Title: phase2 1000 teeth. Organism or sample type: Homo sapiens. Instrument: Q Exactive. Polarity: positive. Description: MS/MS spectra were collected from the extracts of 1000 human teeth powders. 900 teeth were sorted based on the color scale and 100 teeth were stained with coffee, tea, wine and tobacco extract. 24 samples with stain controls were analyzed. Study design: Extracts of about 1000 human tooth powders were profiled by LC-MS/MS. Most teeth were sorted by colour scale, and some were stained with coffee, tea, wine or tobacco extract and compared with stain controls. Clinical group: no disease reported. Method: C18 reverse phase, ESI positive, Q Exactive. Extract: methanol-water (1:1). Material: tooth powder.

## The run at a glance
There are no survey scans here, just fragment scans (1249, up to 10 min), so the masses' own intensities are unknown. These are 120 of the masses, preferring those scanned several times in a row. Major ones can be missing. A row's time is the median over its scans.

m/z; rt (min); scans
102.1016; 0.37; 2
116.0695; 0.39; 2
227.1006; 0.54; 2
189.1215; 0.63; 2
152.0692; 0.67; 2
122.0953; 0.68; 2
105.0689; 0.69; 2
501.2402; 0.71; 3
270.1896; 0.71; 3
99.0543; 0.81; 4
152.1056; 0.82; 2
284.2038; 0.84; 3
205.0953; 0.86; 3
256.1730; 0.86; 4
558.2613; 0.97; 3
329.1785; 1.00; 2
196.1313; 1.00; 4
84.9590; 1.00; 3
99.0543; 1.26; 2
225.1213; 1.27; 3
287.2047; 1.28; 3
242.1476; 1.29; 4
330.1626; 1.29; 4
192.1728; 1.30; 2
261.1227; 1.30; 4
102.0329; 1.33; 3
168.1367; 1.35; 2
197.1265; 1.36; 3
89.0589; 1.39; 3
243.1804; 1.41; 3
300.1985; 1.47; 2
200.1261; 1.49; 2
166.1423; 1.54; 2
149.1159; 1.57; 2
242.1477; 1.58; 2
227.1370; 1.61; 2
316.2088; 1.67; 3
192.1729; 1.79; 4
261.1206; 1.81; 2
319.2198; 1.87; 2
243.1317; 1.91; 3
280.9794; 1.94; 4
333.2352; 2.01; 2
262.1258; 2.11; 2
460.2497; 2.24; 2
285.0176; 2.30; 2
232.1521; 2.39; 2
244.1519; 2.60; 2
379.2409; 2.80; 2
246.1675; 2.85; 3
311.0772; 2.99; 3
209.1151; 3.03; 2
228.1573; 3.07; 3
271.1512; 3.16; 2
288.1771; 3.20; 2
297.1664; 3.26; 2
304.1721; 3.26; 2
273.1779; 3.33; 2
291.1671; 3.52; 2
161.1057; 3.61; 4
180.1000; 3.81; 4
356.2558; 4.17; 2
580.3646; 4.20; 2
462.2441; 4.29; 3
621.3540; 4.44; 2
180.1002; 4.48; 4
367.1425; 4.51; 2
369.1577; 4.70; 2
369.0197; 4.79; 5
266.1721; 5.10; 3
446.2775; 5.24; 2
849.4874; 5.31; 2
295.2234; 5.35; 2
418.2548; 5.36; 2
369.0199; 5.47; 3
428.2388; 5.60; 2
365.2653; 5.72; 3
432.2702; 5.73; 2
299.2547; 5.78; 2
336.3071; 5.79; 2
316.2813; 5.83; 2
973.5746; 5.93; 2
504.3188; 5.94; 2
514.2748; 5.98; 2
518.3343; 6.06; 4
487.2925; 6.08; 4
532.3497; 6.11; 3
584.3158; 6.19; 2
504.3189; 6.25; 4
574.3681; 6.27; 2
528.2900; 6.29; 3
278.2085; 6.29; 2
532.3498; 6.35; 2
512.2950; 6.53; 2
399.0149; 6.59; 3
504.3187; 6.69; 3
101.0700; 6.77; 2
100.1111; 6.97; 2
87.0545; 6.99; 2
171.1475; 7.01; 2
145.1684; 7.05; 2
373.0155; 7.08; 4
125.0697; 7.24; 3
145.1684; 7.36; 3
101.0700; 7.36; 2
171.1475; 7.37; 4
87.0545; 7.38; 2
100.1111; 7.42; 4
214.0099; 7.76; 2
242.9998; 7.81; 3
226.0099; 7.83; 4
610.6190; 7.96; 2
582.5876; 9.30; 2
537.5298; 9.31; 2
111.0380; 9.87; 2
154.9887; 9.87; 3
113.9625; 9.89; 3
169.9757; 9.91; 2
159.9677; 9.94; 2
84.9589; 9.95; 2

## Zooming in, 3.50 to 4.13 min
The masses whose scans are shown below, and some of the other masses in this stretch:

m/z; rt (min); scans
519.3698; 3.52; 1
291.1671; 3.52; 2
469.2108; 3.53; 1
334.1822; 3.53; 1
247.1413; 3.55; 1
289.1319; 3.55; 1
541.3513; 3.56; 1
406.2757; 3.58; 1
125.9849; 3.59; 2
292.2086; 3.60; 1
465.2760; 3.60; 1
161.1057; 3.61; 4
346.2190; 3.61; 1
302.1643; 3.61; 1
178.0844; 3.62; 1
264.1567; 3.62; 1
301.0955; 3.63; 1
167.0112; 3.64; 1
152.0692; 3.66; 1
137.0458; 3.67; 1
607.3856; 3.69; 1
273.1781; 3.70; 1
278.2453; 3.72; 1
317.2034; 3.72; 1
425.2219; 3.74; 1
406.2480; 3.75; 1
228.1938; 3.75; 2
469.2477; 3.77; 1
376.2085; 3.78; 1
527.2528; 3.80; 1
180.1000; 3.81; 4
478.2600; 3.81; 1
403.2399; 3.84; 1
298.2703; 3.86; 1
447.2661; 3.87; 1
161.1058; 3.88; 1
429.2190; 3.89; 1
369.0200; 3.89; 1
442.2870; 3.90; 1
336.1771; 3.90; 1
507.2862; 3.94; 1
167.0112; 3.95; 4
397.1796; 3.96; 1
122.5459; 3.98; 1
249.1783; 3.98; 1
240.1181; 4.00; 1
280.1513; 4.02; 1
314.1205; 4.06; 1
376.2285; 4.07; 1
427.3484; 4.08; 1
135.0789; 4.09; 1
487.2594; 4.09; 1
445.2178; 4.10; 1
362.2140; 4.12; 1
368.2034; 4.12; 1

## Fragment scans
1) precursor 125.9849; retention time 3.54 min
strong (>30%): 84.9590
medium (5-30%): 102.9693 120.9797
Probably not a sample metabolite as such: calcium adduct ion, CaC3H4NO2+. (p = 0.65)

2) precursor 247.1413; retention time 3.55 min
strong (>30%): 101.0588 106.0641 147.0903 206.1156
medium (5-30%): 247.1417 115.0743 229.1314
The ion is C14H19N2O2+. (p = 1.00).
Peak formulas, by exact mass: 247.1417 C14H19N2O2+ precursor; 229.1314 C14H17N2O+ loss of H2O; 206.1156 C12H16NO2+ loss of C2H3N; 147.0903 C9H11N2+; 115.0743 C6H11O2+; 106.0641 C7H8N+; 101.0588 C5H9O2+

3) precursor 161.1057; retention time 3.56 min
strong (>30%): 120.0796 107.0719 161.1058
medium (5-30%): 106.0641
The ion is C10H13N2+. (p = 1.00). Likely class: Organonitrogen compounds.
Peak formulas, by exact mass: 161.1058 C10H13N2+ precursor; 120.0796 C8H10N+ loss of C2H3N; 107.0719 C7H9N+•; 106.0641 C7H8N+ loss of C3H5N

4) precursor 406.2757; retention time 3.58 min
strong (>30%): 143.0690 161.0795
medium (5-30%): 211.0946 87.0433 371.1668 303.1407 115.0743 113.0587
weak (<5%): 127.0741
Candidate ion formulas, none certain: C20H40NO7+ 0.53. Top candidate: [M+NH4]+ of C20H36O7. If C20H40NO7+: assigned product ions: 211.0946 C11H15O4+, 161.0795 C7H13O4+, 143.0690 C7H11O3+, 127.0741 C7H11O2+, 115.0743 C6H11O2+, 113.0587 C6H9O2+, 87.0433 C4H7O2+.

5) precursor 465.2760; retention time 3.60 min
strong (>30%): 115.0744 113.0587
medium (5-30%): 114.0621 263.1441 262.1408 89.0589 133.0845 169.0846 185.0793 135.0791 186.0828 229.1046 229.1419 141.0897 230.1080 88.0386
By mass alone: 141.0897 C8H13O2+, 135.0791 C9H11O+, 133.0845 C6H13O3+, 115.0744 C6H11O2+, 113.0587 C6H9O2+, 89.0589 C4H9O2+, 88.0386 C3H6NO2+.

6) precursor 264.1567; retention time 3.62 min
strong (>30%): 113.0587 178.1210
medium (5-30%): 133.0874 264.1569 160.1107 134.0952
The ion is C15H22NO3+. (p = 0.99).
Peak formulas, by exact mass: 264.1569 C15H22NO3+ precursor; 178.1210 C11H16NO+ loss of C4H6O2; 160.1107 C11H14N+; 134.0952 C9H12N+; 113.0587 C6H9O2+

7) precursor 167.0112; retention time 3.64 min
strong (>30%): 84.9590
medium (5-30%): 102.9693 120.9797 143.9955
Reads as inorganic or metal-containing ion. (p = 0.80)

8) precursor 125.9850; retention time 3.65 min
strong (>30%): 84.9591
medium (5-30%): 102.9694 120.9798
Probably not a sample metabolite as such: calcium adduct ion, CaC3H4NO2+. (p = 0.65)

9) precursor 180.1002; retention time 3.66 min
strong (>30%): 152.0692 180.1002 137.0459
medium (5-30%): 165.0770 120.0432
Tentatively ethyl 4-(methylamino)benzoate, CCOC(=O)c1ccc(NC)cc1 (C10H13NO2, [M+H]+). (p = 0.54).
Structure candidates for C10H13NO2 [M+H]+, most likely first: 0.54 ethyl 4-(methylamino)benzoate, CCOC(=O)c1ccc(NC)cc1; 0.46 not listed
Peak formulas, by exact mass: 180.1002 C10H14NO2+ precursor; 165.0770 C9H11NO2+•; 152.0692 C8H10NO2+ loss of C2H4; 137.0459 C7H7NO2+•; 120.0432 C7H6NO+ loss of C3H8O

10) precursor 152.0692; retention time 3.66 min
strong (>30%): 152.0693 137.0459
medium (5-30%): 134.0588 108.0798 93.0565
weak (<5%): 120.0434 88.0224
The ion is C8H10NO2+. (p = 1.00). Likely class: Benzene and substituted derivatives. Possibly formed in the source.
Peak formulas, by exact mass: 152.0693 C8H10NO2+ precursor; 137.0459 C7H7NO2+•; 134.0588 C8H8NO+ loss of H2O; 120.0434 C7H6NO+ loss of CH4O; 108.0798 C7H10N+ loss of CO2; 93.0565 C6H7N+•

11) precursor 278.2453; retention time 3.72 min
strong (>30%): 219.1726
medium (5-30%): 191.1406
The ion is C18H32NO+. (p = 0.94).
Peak formulas, by exact mass: 219.1726 C15H23O+ loss of C3H9N; 191.1406 C13H19O+ loss of C5H13N

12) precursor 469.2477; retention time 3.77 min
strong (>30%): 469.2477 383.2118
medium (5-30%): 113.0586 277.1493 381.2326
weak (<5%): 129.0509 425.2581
C21H38N2NaO8+; most likely C21H38N2O8 as [M+Na]+. No structure assigned. (p = 0.92).
Peak formulas, by exact mass: 469.2477 C21H38N2NaO8+ precursor; 425.2581 C20H38N2NaO6+ loss of CO2; 383.2118 C17H32N2NaO6+ loss of C4H6O2; 381.2326 C18H34N2NaO5+ loss of C3H4O3; 277.1493 C13H22N2NaO3+; 129.0509 C4H10NaO3+; 113.0586 C6H9O2+

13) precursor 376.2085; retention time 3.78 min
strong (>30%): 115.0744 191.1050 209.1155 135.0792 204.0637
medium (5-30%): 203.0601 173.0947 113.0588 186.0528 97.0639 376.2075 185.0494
The ion is C21H30NO5+. (p = 0.99).
Peak formulas, by exact mass: 376.2075 C21H30NO5+ precursor; 209.1155 C12H17O3+; 204.0637 C11H10NO3+; 191.1050 C12H15O2+; 186.0528 C11H8NO2+; 173.0947 C12H13O+; 135.0792 C9H11O+; 115.0744 C6H11O2+; 113.0588 C6H9O2+; 97.0639 C6H9O+

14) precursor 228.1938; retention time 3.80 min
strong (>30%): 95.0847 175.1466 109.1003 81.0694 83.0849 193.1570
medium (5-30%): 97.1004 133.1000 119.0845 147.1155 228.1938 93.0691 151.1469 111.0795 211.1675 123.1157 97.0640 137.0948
The ion is C13H26NO2+. (p = 1.00).
Peak formulas, by exact mass: 228.1938 C13H26NO2+ precursor; 211.1675 C13H23O2+ loss of NH3; 193.1570 C13H21O+ loss of H2O + NH3; 175.1466 C13H19+ loss of 2 H2O + NH3; 151.1469 C11H19+ loss of C2H7NO2; 147.1155 C11H15+; 133.1000 C10H13+; 123.1157 C9H15+; 119.0845 C9H11+; 111.0795 C7H11O+; 109.1003 C8H13+; 97.1004 C7H13+; 97.0640 C6H9O+; 95.0847 C7H11+; 93.0691 C7H9+; 83.0849 C6H11+; 81.0694 C6H9+

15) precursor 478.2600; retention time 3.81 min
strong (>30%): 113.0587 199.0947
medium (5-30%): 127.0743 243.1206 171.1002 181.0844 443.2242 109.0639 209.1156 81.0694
Formula only (level 4): C22H36O10, [M+NH4]+.
Peak formulas, by exact mass: 443.2242 C22H35O9+ loss of H2O + NH3; 243.1206 C12H19O5+; 209.1156 C12H17O3+; 199.0947 C10H15O4+; 181.0844 C10H13O3+; 171.1002 C9H15O3+; 127.0743 C7H11O2+; 113.0587 C6H9O2+; 109.0639 C7H9O+; 81.0694 C6H9+

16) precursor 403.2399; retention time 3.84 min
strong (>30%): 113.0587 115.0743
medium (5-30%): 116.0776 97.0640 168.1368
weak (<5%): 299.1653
The ion is C19H35N2O7+. Another ion of the same compound would help confirm this. (p = 0.97).
Peak formulas, by exact mass: 168.1368 C10H18NO+; 115.0743 C6H11O2+; 113.0587 C6H9O2+; 97.0640 C6H9O+

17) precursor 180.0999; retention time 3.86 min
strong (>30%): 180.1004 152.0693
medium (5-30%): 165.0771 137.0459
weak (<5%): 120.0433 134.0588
Tentatively ethyl 4-(methylamino)benzoate, CCOC(=O)c1ccc(NC)cc1 (C10H13NO2, [M+H]+). (p = 0.54).
Structure candidates for C10H13NO2 [M+H]+, most likely first: 0.54 ethyl 4-(methylamino)benzoate, CCOC(=O)c1ccc(NC)cc1; 0.46 not listed
Peak formulas, by exact mass: 180.1004 C10H14NO2+ precursor; 165.0771 C9H11NO2+•; 152.0693 C8H10NO2+ loss of C2H4; 137.0459 C7H7NO2+•; 134.0588 C8H8NO+ loss of C2H6O; 120.0433 C7H6NO+ loss of C3H8O

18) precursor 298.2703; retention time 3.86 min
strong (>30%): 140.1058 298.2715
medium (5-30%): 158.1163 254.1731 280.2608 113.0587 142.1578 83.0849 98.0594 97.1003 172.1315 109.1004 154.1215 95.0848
Ion formula probably C18H36NO2+. (p = 0.86).
Peak formulas, by exact mass: 298.2715 C18H36NO2+ precursor; 280.2608 C18H34NO+ loss of H2O; 172.1315 C9H18NO2+; 158.1163 C8H16NO2+; 154.1215 C9H16NO+; 142.1578 C9H20N+; 140.1058 C8H14NO+; 113.0587 C6H9O2+; 109.1004 C8H13+; 98.0594 C5H8NO+; 97.1003 C7H13+; 95.0848 C7H11+; 83.0849 C6H11+

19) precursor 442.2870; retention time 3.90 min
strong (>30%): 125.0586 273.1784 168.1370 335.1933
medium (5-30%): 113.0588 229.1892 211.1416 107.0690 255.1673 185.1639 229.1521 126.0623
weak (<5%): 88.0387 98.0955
Candidate ion formulas, none certain: C22H40N3O6+ 0.65. Top candidate: [M+H]+ of C22H39N3O6. If C22H40N3O6+: assigned product ions: 273.1784 C13H25N2O4+, 255.1673 C13H23N2O3+, 229.1892 C12H25N2O2+, 229.1521 C11H21N2O3+, 211.1416 C11H19N2O2+, 185.1639 C10H21N2O+, 168.1370 C10H18NO+, 125.0586 C7H9O2+, 113.0588 C6H9O2+, 107.0690 C4H11O3+, 98.0955 C6H12N+, 88.0387 C3H6NO2+.

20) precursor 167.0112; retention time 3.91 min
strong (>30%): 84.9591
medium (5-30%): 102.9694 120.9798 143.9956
Reads as inorganic or metal-containing ion. (p = 0.80)

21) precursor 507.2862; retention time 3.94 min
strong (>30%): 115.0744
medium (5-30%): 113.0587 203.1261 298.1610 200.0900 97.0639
Ion formula probably C23H43N2O10+. Another ion of the same compound would help confirm this. (p = 0.61).
Peak formulas, by exact mass: 298.1610 C15H24NO5+; 203.1261 C10H19O4+; 200.0900 C9H14NO4+; 115.0744 C6H11O2+; 113.0587 C6H9O2+; 97.0639 C6H9O+

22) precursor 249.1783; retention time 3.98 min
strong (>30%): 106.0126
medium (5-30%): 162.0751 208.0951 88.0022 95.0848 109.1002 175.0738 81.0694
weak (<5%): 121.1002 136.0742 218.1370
Candidate ion formulas, none certain: C11H25N2O4+ 0.76. If C11H25N2O4+: fragments: 218.1370 C10H20NO4+, 162.0751 C6H12NO4+, 136.0742 C8H10NO+, 121.1002 C9H13+, 109.1002 C8H13+, 106.0126 C2H4NO4+, 95.0848 C7H11+, 88.0022 C2H2NO3+, 81.0694 C6H9+.

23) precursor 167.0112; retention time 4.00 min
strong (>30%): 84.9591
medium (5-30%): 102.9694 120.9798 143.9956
Reads as inorganic or metal-containing ion. (p = 0.80)

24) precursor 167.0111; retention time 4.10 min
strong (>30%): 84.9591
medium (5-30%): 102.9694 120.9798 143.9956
Reads as inorganic or metal-containing ion. (p = 0.80)

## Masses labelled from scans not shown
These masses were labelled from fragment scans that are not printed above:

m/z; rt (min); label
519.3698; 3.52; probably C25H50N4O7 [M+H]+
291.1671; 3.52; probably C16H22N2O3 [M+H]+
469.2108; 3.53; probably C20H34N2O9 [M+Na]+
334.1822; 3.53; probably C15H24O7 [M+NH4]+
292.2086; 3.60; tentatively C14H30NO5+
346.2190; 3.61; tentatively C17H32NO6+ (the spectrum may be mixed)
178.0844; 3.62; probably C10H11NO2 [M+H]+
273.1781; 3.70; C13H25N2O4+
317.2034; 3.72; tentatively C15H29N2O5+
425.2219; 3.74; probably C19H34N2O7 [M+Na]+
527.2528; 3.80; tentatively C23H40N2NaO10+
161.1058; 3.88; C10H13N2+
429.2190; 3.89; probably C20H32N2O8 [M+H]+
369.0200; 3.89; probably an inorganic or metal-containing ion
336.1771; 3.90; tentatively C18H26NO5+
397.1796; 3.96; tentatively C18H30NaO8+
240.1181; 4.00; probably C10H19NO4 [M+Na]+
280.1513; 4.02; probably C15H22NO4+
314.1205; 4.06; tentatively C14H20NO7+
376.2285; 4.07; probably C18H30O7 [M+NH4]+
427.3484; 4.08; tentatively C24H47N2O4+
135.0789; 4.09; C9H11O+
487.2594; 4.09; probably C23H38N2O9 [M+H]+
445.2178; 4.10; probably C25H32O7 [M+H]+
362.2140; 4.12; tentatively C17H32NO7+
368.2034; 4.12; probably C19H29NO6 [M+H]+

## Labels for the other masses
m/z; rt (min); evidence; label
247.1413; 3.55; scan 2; C14H19N2O2+
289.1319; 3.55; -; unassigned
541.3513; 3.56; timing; probably [M+Na]+ of the molecule that gives 519.3698 (C25H50N4O7)
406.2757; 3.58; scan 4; unassigned
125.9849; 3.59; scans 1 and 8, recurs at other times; probably a calcium adduct ion (perhaps background, or a peak's tail)
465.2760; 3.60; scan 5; unassigned
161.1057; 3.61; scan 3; C10H13N2+
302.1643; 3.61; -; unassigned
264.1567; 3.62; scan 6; C15H22NO3+
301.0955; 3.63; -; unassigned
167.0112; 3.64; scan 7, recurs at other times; probably an inorganic or metal-containing ion (perhaps background, or a peak's tail)
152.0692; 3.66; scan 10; C8H10NO2+
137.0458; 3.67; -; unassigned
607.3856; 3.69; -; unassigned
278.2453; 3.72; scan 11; C18H32NO+
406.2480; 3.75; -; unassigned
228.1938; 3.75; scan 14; C13H26NO2+
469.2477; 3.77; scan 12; probably C21H38N2O8 [M+Na]+
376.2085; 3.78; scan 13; C21H30NO5+
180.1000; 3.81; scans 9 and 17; tentatively ethyl 4-(methylamino)benzoate, C10H13NO2 [M+H]+
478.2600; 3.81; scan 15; probably C22H36O10 [M+NH4]+
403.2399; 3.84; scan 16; probably C19H35N2O7+
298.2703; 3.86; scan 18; tentatively C18H36NO2+
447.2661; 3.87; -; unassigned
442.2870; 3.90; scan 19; unassigned
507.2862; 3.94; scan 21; tentatively C23H43N2O10+
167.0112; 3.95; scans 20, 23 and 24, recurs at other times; probably an inorganic or metal-containing ion (perhaps background, or a peak's tail)
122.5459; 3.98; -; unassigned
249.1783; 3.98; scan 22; unassigned

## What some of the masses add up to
- At 3.52 min, 2 masses probably come from one molecule, C25H50N4O7: 519.3698 [M+H]+ and 541.3513 [M+Na]+.